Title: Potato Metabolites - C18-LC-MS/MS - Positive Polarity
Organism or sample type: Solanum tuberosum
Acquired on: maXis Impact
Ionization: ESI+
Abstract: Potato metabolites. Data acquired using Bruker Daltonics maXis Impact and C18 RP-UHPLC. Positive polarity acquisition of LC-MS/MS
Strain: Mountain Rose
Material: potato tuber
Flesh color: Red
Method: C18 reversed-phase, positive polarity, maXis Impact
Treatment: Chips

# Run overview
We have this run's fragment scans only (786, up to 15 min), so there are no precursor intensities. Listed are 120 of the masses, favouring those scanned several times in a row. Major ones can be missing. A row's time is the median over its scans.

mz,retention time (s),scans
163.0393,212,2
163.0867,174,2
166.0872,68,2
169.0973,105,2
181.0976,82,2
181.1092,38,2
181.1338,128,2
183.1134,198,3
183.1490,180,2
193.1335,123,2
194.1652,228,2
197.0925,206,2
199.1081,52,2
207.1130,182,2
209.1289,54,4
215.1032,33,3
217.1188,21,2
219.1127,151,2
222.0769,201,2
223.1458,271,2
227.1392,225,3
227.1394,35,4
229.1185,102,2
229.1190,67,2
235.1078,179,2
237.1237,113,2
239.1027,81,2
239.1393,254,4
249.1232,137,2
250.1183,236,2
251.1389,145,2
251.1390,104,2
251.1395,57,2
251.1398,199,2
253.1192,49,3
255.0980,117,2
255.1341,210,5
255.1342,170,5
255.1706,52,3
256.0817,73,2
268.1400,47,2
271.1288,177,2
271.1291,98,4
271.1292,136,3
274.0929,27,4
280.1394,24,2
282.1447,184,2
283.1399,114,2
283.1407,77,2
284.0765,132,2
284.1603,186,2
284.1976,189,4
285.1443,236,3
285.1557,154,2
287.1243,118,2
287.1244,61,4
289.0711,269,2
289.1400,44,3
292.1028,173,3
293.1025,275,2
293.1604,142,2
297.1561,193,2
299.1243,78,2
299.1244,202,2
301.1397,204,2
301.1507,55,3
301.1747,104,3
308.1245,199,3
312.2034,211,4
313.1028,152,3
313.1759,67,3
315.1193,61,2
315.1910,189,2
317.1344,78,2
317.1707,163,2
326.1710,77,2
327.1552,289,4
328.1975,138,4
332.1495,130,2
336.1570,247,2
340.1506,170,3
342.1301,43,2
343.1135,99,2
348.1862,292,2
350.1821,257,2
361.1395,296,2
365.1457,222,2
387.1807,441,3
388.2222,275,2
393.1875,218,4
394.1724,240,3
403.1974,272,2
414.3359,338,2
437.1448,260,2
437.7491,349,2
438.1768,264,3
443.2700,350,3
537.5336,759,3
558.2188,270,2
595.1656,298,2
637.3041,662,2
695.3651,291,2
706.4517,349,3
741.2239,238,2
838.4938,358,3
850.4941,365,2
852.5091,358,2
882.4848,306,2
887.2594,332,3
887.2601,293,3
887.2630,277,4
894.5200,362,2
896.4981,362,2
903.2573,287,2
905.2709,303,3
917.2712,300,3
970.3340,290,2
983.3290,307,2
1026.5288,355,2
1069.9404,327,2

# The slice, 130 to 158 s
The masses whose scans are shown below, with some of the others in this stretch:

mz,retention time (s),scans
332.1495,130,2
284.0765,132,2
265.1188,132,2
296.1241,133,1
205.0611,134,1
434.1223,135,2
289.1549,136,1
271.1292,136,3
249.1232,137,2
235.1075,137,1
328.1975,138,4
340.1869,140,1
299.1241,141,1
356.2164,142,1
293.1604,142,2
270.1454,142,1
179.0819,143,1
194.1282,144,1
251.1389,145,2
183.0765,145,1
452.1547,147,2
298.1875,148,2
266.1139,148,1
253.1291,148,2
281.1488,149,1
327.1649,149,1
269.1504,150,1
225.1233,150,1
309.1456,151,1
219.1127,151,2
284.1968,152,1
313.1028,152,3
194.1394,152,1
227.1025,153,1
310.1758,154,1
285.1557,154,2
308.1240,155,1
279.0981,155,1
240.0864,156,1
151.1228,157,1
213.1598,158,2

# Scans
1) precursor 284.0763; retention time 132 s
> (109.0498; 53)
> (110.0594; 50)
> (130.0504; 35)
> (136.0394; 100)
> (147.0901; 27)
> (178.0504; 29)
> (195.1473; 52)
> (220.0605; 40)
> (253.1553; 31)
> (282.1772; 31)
Tentative composition C12H14NO7+.

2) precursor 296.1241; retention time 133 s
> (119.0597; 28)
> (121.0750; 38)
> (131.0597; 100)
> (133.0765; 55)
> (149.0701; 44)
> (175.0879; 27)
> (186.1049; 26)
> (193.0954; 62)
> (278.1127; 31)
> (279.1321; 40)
Likely formula C13H17N3O5 ([M+H]+, ion C13H18N3O5+).
Fragment ions: m/z 278.1127 C13H16N3O4+ | m/z 149.0701 C8H9N2O+ | m/z 133.0765 C8H9N2+ | m/z 131.0597 C8H7N2+ | m/z 121.0750 C7H9N2+ | m/z 119.0597 C7H7N2+

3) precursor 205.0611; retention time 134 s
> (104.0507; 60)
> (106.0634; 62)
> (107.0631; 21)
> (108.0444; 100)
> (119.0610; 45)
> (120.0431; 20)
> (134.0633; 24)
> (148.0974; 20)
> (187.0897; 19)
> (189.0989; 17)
Tentative composition C10H9N2O3+.

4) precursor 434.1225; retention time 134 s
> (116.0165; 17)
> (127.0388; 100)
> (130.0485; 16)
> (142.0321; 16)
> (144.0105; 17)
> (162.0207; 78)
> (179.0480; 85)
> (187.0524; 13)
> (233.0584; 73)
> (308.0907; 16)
Likely formula C16H23N3O9S ([M+H]+, ion C16H24N3O9S+).
Fragment ions: m/z 308.0907 C10H18N3O6S+ | m/z 187.0524 C7H11N2O2S+ | m/z 144.0105 C5H6NO2S+ | m/z 142.0321 C6H8NOS+ | m/z 127.0388 C6H7O3+ | m/z 116.0165 C4H6NOS+

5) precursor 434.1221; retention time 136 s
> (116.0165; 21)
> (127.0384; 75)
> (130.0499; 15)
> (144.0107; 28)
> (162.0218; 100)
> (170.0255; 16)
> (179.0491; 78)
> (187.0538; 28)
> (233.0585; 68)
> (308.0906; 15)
Likely formula C16H23N3O9S ([M+H]+, ion C16H24N3O9S+).
Fragment ions: m/z 308.0906 C10H18N3O6S+ | m/z 162.0218 C5H8NO3S+ | m/z 144.0107 C5H6NO2S+ | m/z 130.0499 C5H8NO3+ | m/z 127.0384 C6H7O3+ | m/z 116.0165 C4H6NOS+

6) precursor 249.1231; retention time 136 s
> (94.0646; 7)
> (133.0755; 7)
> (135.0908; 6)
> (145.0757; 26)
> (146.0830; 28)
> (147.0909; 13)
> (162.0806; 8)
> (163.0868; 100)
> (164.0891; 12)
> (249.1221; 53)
Likely formula C13H16N2O3 ([M+H]+, ion C13H17N2O3+).
Fragment ions: m/z 249.1221 C13H17N2O3+ (precursor) | m/z 163.0868 C9H11N2O+ | m/z 146.0830 C9H10N2+• | m/z 145.0757 C9H9N2+ | m/z 133.0755 C8H9N2+ | m/z 94.0646 C6H8N+

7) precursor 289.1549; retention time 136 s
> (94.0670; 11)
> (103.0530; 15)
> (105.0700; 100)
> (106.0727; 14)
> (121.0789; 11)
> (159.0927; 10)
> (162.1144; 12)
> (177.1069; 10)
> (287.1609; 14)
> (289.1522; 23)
Likely formula C16H20N2O3 ([M+H]+, ion C16H21N2O3+).
Fragment ions: m/z 289.1522 C16H21N2O3+ (precursor) | m/z 162.1144 C10H14N2+• | m/z 159.0927 C10H11N2+ | m/z 105.0700 C8H9+ | m/z 103.0530 C8H7+

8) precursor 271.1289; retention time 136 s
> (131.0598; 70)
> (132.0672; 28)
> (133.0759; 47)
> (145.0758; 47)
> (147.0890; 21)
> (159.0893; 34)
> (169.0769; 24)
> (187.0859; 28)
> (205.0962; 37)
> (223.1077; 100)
Tentatively OCC(O)C=Cc1cnc(CC(O)C(O)CO)cn1 or a related isomer (C12H18N2O5, [M+H]+).
Structure candidates for C12H18N2O5 [M+H]+, most likely first: OCC(O)C=Cc1cnc(CC(O)C(O)CO)cn1 0.13 | not listed 0.87
Fragment ions: m/z 223.1077 C11H15N2O3+ | m/z 205.0962 C11H13N2O2+ | m/z 187.0859 C11H11N2O+ | m/z 169.0769 C11H9N2+ | m/z 145.0758 C9H9N2+ | m/z 133.0759 C8H9N2+ | m/z 132.0672 C8H8N2+• | m/z 131.0598 C8H7N2+

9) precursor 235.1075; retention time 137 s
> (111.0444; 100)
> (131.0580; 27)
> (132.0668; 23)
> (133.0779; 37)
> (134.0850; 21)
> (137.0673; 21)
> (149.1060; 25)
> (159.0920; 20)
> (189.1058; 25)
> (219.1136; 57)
Likely formula C12H14N2O3 ([M+H]+, ion C12H15N2O3+).

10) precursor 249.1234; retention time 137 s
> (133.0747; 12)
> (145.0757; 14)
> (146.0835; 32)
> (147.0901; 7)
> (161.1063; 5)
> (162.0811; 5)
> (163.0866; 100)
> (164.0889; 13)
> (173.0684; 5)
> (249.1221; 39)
Likely formula C13H16N2O3 ([M+H]+, ion C13H17N2O3+).
Fragment ions: m/z 249.1221 C13H17N2O3+ (precursor) | m/z 163.0866 C9H11N2O+ | m/z 161.1063 C10H13N2+ | m/z 146.0835 C9H10N2+• | m/z 145.0757 C9H9N2+

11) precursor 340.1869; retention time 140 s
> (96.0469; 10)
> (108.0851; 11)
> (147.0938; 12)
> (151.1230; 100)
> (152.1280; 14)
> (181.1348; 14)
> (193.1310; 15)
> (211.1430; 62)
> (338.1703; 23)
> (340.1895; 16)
Neutral losses: C5H7NO3 to 211.1430. By mass alone: 151.1230 C9H15N2+. Formula candidates: C16H26N3O5+ 0.18. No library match.

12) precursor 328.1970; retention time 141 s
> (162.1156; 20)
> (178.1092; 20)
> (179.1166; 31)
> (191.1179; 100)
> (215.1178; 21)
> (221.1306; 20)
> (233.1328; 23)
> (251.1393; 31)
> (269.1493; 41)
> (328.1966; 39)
No confident formula. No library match.

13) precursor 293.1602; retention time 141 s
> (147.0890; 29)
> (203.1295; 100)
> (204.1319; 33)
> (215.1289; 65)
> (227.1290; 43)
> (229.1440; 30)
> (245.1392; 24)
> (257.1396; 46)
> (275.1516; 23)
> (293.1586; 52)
Likely formula C14H20N4O3 ([M+H]+, ion C14H21N4O3+).
Fragment ions: m/z 293.1586 C14H21N4O3+ (precursor) | m/z 275.1516 C14H19N4O2+ | m/z 257.1396 C14H17N4O+ | m/z 245.1392 C13H17N4O+ | m/z 229.1440 C13H17N4+ | m/z 227.1290 C13H15N4+ | m/z 215.1289 C12H15N4+ | m/z 203.1295 C11H15N4+

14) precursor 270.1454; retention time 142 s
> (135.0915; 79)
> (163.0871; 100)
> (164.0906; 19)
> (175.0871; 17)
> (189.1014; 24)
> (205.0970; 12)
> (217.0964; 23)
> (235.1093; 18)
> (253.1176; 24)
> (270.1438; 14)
Likely formula C12H19N3O4 ([M+H]+, ion C12H20N3O4+).
Fragment ions: m/z 270.1438 C12H20N3O4+ (precursor) | m/z 253.1176 C12H17N2O4+ | m/z 235.1093 C12H15N2O3+ | m/z 217.0964 C12H13N2O2+ | m/z 205.0970 C11H13N2O2+ | m/z 189.1014 C11H13N2O+ | m/z 175.0871 C10H11N2O+ | m/z 163.0871 C9H11N2O+

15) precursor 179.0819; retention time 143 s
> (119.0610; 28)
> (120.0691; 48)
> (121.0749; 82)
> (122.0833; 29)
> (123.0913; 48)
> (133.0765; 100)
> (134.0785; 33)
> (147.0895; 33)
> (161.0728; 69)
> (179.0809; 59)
The ion is C9H11N2O2+.
Fragment ions: m/z 179.0809 C9H11N2O2+ (precursor) | m/z 133.0765 C8H9N2+ | m/z 123.0913 C7H11N2+ | m/z 122.0833 C7H10N2+• | m/z 121.0749 C7H9N2+ | m/z 120.0691 C7H8N2+• | m/z 119.0610 C7H7N2+

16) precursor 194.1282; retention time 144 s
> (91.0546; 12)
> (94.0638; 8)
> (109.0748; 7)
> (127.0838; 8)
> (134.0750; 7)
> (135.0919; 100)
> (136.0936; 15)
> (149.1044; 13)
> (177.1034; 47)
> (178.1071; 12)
Likely formula C10H15N3O ([M+H]+, ion C10H16N3O+).
Structure candidates for C10H15N3O [M+H]+, most likely first: Sabcomeline, CON=C(C#N)C1CN2CCC1CC2 0.31 | not listed 0.69
Fragment ions: m/z 177.1034 C10H13N2O+ | m/z 109.0748 C6H9N2+ | m/z 91.0546 C7H7+

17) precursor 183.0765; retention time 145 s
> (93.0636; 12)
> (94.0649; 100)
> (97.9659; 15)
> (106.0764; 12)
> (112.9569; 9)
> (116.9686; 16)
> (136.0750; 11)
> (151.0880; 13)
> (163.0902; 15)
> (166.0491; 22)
Likely formula C8H10N2O3 ([M+H]+, ion C8H11N2O3+).
Structure candidates, most likely first: 5-Pyridoxolactone, Cc1ncc2c(c1O)COC2=O as [M+NH4]+ 0.06 | NC(=O)C1=CN(CC(=O)O)C=CC1 as [M+H]+ (in silico) 0.03 | Cn1ccc(C(N)=O)c1CC(=O)O as [M+H]+ (in silico) 0.03 | not listed 0.88
Fragment ions: m/z 166.0491 C8H8NO3+ | m/z 94.0649 C6H8N+

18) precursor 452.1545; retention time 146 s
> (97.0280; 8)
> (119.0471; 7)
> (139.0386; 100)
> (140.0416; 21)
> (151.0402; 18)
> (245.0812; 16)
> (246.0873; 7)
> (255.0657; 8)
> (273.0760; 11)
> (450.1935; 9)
The ion is C21H26NO10+.
Fragment ions: m/z 273.0760 C15H13O5+ | m/z 255.0657 C15H11O4+ | m/z 245.0812 C14H13O4+ | m/z 139.0386 C7H7O3+ | m/z 97.0280 C5H5O2+

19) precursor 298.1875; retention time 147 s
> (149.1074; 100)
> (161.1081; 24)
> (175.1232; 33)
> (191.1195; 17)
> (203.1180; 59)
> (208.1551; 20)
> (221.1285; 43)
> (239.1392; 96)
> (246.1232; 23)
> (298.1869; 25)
Tentative composition C13H24N5O3+.
Fragment ions: m/z 298.1869 C13H24N5O3+ (precursor) | m/z 239.1392 C12H19N2O3+ | m/z 221.1285 C12H17N2O2+ | m/z 208.1551 C10H18N5+ | m/z 203.1180 C12H15N2O+ | m/z 175.1232 C11H15N2+ | m/z 161.1081 C10H13N2+ | m/z 149.1074 C9H13N2+

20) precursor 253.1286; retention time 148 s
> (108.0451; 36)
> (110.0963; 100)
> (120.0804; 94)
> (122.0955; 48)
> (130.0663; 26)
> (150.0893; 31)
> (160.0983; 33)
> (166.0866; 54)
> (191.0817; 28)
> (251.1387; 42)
Formula candidates: C11H17N4O3+ 0.82. Top candidate: [M+H]+ of C11H16N4O3. Assuming C11H17N4O3+: assigned ions: 191.0817 C10H11N2O2+, 166.0866 C9H12NO2+, 122.0955 C8H12N+, 120.0804 C8H10N+, 110.0963 C7H12N+, 108.0451 C6H6NO+. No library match.

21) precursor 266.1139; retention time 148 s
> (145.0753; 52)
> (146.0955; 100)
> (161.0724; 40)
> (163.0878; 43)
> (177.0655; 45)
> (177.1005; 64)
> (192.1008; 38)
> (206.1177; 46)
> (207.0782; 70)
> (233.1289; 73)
Tentative composition C12H16N3O4+.

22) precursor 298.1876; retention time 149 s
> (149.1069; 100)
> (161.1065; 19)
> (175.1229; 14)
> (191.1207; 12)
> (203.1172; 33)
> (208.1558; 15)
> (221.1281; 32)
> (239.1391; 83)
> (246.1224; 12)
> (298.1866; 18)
Tentative composition C13H24N5O3+.
Fragment ions: m/z 298.1866 C13H24N5O3+ (precursor) | m/z 239.1391 C12H19N2O3+ | m/z 221.1281 C12H17N2O2+ | m/z 208.1558 C10H18N5+ | m/z 203.1172 C12H15N2O+ | m/z 175.1229 C11H15N2+ | m/z 161.1065 C10H13N2+ | m/z 149.1069 C9H13N2+

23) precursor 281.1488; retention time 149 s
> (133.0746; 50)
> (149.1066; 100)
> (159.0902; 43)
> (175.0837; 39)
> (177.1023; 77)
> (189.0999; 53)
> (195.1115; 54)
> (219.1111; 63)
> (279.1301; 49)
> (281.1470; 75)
Tentative composition C14H21N2O4+. This scan alone may not settle the call.
Fragment ions: m/z 281.1470 C14H21N2O4+ (precursor) | m/z 219.1111 C12H15N2O2+ | m/z 195.1115 C10H15N2O2+ | m/z 177.1023 C10H13N2O+ | m/z 149.1066 C9H13N2+

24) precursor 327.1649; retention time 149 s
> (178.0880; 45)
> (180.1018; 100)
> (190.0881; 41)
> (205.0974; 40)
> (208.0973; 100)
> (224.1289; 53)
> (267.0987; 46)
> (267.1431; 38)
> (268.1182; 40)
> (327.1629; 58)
Neutral losses: C2H4O2 to 267.1431. No confident formula. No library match.

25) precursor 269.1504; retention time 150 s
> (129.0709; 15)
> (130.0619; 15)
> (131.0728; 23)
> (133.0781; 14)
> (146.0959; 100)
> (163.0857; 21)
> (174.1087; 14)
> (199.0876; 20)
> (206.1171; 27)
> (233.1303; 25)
Tentative composition C13H21N2O4+. This ion alone may not settle the call.
Fragment ions: m/z 206.1171 C12H16NO2+ | m/z 199.0876 C12H11N2O+ | m/z 163.0857 C9H11N2O+ | m/z 146.0959 C10H12N+ | m/z 131.0728 C9H9N+• | m/z 129.0709 C10H9+

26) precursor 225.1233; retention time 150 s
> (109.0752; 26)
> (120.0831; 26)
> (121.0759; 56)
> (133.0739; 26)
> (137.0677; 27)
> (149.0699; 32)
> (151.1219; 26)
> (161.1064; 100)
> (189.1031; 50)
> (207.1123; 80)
Likely formula C11H16N2O3 ([M+H]+, ion C11H17N2O3+).
Fragment ions: m/z 207.1123 C11H15N2O2+ | m/z 189.1031 C11H13N2O+ | m/z 161.1064 C10H13N2+ | m/z 151.1219 C9H15N2+ | m/z 149.0699 C8H9N2O+ | m/z 121.0759 C7H9N2+ | m/z 109.0752 C6H9N2+

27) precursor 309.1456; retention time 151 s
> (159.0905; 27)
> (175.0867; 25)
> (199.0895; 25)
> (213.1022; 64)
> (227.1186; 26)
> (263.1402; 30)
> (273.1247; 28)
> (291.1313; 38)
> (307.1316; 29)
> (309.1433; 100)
Likely formula C15H20N2O5 ([M+H]+, ion C15H21N2O5+).
Fragment ions: m/z 309.1433 C15H21N2O5+ (precursor) | m/z 273.1247 C15H17N2O3+ | m/z 263.1402 C14H19N2O3+ | m/z 227.1186 C14H15N2O+ | m/z 213.1022 C13H13N2O+ | m/z 175.0867 C10H11N2O+ | m/z 159.0905 C10H11N2+

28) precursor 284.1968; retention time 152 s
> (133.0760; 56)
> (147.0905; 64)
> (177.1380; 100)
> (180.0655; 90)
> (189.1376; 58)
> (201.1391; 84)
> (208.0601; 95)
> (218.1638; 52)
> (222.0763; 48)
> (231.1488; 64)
Likely formula C14H25N3O3 ([M+H]+, ion C14H26N3O3+). Class: Diazines.
Fragment ions: m/z 231.1488 C14H19N2O+ | m/z 218.1638 C13H20N3+ | m/z 201.1391 C13H17N2+ | m/z 189.1376 C12H17N2+ | m/z 177.1380 C11H17N2+ | m/z 133.0760 C8H9N2+

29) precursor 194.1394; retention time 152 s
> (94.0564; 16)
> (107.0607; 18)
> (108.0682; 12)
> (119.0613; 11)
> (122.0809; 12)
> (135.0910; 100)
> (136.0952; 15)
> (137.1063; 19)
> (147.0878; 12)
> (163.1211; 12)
Tentative composition C9H16N5+.
Fragment ions: m/z 137.1063 C8H13N2+ | m/z 119.0613 C7H7N2+ | m/z 108.0682 C6H8N2+• | m/z 107.0607 C6H7N2+

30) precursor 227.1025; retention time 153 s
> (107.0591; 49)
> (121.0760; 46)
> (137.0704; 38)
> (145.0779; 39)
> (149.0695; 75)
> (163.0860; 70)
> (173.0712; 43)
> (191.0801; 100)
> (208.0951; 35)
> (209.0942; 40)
Likely formula C10H14N2O4 ([M+H]+, ion C10H15N2O4+).
Fragment ions: m/z 191.0801 C10H11N2O2+ | m/z 173.0712 C10H9N2O+ | m/z 163.0860 C9H11N2O+ | m/z 137.0704 C7H9N2O+ | m/z 121.0760 C7H9N2+ | m/z 107.0591 C6H7N2+

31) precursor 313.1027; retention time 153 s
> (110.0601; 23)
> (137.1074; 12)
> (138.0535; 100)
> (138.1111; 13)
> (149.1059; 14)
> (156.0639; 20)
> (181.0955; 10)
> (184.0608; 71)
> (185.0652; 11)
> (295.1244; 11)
Neutral losses: C5H7NO3 to 184.0608. By mass alone: 137.1074 C8H13N2+. No confident formula. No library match.

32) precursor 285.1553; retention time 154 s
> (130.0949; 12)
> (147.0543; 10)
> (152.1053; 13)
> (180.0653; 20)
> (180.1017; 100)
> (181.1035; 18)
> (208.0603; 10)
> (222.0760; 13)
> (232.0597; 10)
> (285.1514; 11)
Formula candidates: C12H21N4O4+ 0.88. Top candidate: [M+H]+ of C12H20N4O4. Assuming C12H21N4O4+: fragments: 180.1017 C10H14NO2+, 180.0653 C9H10NO3+, 147.0543 C8H7N2O+. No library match.

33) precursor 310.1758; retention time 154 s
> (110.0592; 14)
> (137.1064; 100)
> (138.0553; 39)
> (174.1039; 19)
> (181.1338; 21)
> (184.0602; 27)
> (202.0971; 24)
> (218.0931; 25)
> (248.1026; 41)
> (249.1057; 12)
Tentative composition C15H24N3O4+.
Fragment ions: m/z 248.1026 C12H14N3O3+ | m/z 218.0931 C13H14O3+• | m/z 184.0602 C8H10NO4+ | m/z 181.1338 C10H17N2O+ | m/z 174.1039 C12H14O+• | m/z 138.0553 C7H8NO2+ | m/z 137.1064 C8H13N2+ | m/z 110.0592 C6H8NO+

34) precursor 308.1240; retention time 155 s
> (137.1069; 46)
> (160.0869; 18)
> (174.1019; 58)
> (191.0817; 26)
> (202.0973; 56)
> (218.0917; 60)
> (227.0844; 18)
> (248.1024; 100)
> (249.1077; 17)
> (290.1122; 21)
Likely formula C14H17N3O5 ([M+H]+, ion C14H18N3O5+).
Fragment ions: m/z 290.1122 C14H16N3O4+ | m/z 248.1024 C12H14N3O3+ | m/z 218.0917 C11H12N3O2+ | m/z 202.0973 C11H12N3O+ | m/z 191.0817 C10H11N2O2+ | m/z 174.1019 C10H12N3+ | m/z 160.0869 C9H10N3+ | m/z 137.1069 C8H13N2+

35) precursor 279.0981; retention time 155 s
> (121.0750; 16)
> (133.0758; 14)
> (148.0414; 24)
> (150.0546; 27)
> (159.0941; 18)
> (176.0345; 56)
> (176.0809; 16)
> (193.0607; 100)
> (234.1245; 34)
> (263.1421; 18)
Neutral losses: C5H7NO3 to 150.0546. By mass alone: 133.0758 C8H9N2+. No confident formula. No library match.

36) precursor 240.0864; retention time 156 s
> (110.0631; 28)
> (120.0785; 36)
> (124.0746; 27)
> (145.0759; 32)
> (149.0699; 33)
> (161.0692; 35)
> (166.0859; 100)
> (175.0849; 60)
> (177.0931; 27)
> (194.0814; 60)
Tentative composition C11H14NO5+.

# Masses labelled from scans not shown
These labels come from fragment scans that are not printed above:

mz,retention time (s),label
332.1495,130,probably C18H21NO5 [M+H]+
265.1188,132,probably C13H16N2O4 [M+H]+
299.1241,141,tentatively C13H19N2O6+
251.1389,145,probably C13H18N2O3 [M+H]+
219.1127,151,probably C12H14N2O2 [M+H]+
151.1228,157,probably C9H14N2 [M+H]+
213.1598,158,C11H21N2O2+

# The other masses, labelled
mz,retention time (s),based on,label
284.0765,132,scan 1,tentatively C12H14NO7+
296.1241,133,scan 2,probably C13H17N3O5 [M+H]+
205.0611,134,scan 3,tentatively C10H9N2O3+
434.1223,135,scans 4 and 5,probably C16H23N3O9S [M+H]+
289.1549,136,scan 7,probably C16H20N2O3 [M+H]+
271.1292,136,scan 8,"tentatively OCC(O)C=Cc1cnc(CC(O)C(O)CO)cn1 or an isomer, C12H18N2O5 [M+H]+"
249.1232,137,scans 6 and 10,probably C13H16N2O3 [M+H]+
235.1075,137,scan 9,probably C12H14N2O3 [M+H]+
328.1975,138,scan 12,not assigned
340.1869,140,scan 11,not assigned
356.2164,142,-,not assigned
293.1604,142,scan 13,probably C14H20N4O3 [M+H]+
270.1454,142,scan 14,probably C12H19N3O4 [M+H]+
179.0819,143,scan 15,C9H11N2O2+
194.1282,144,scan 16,probably C10H15N3O [M+H]+
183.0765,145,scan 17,probably C8H10N2O3 [M+H]+
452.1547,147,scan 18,C21H26NO10+
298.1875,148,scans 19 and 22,tentatively C13H24N5O3+
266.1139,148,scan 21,tentatively C12H16N3O4+
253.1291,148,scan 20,not assigned
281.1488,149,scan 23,tentatively C14H21N2O4+
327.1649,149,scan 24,not assigned
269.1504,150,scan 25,tentatively C13H21N2O4+
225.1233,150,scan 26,probably C11H16N2O3 [M+H]+
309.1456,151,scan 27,probably C15H20N2O5 [M+H]+
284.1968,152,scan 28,probably C14H25N3O3 [M+H]+
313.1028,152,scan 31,not assigned
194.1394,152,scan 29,tentatively C9H16N5+
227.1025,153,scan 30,probably C10H14N2O4 [M+H]+
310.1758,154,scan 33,tentatively C15H24N3O4+
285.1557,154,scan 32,not assigned
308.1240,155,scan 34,probably C14H17N3O5 [M+H]+
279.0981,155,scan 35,not assigned
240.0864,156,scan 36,tentatively C11H14NO5+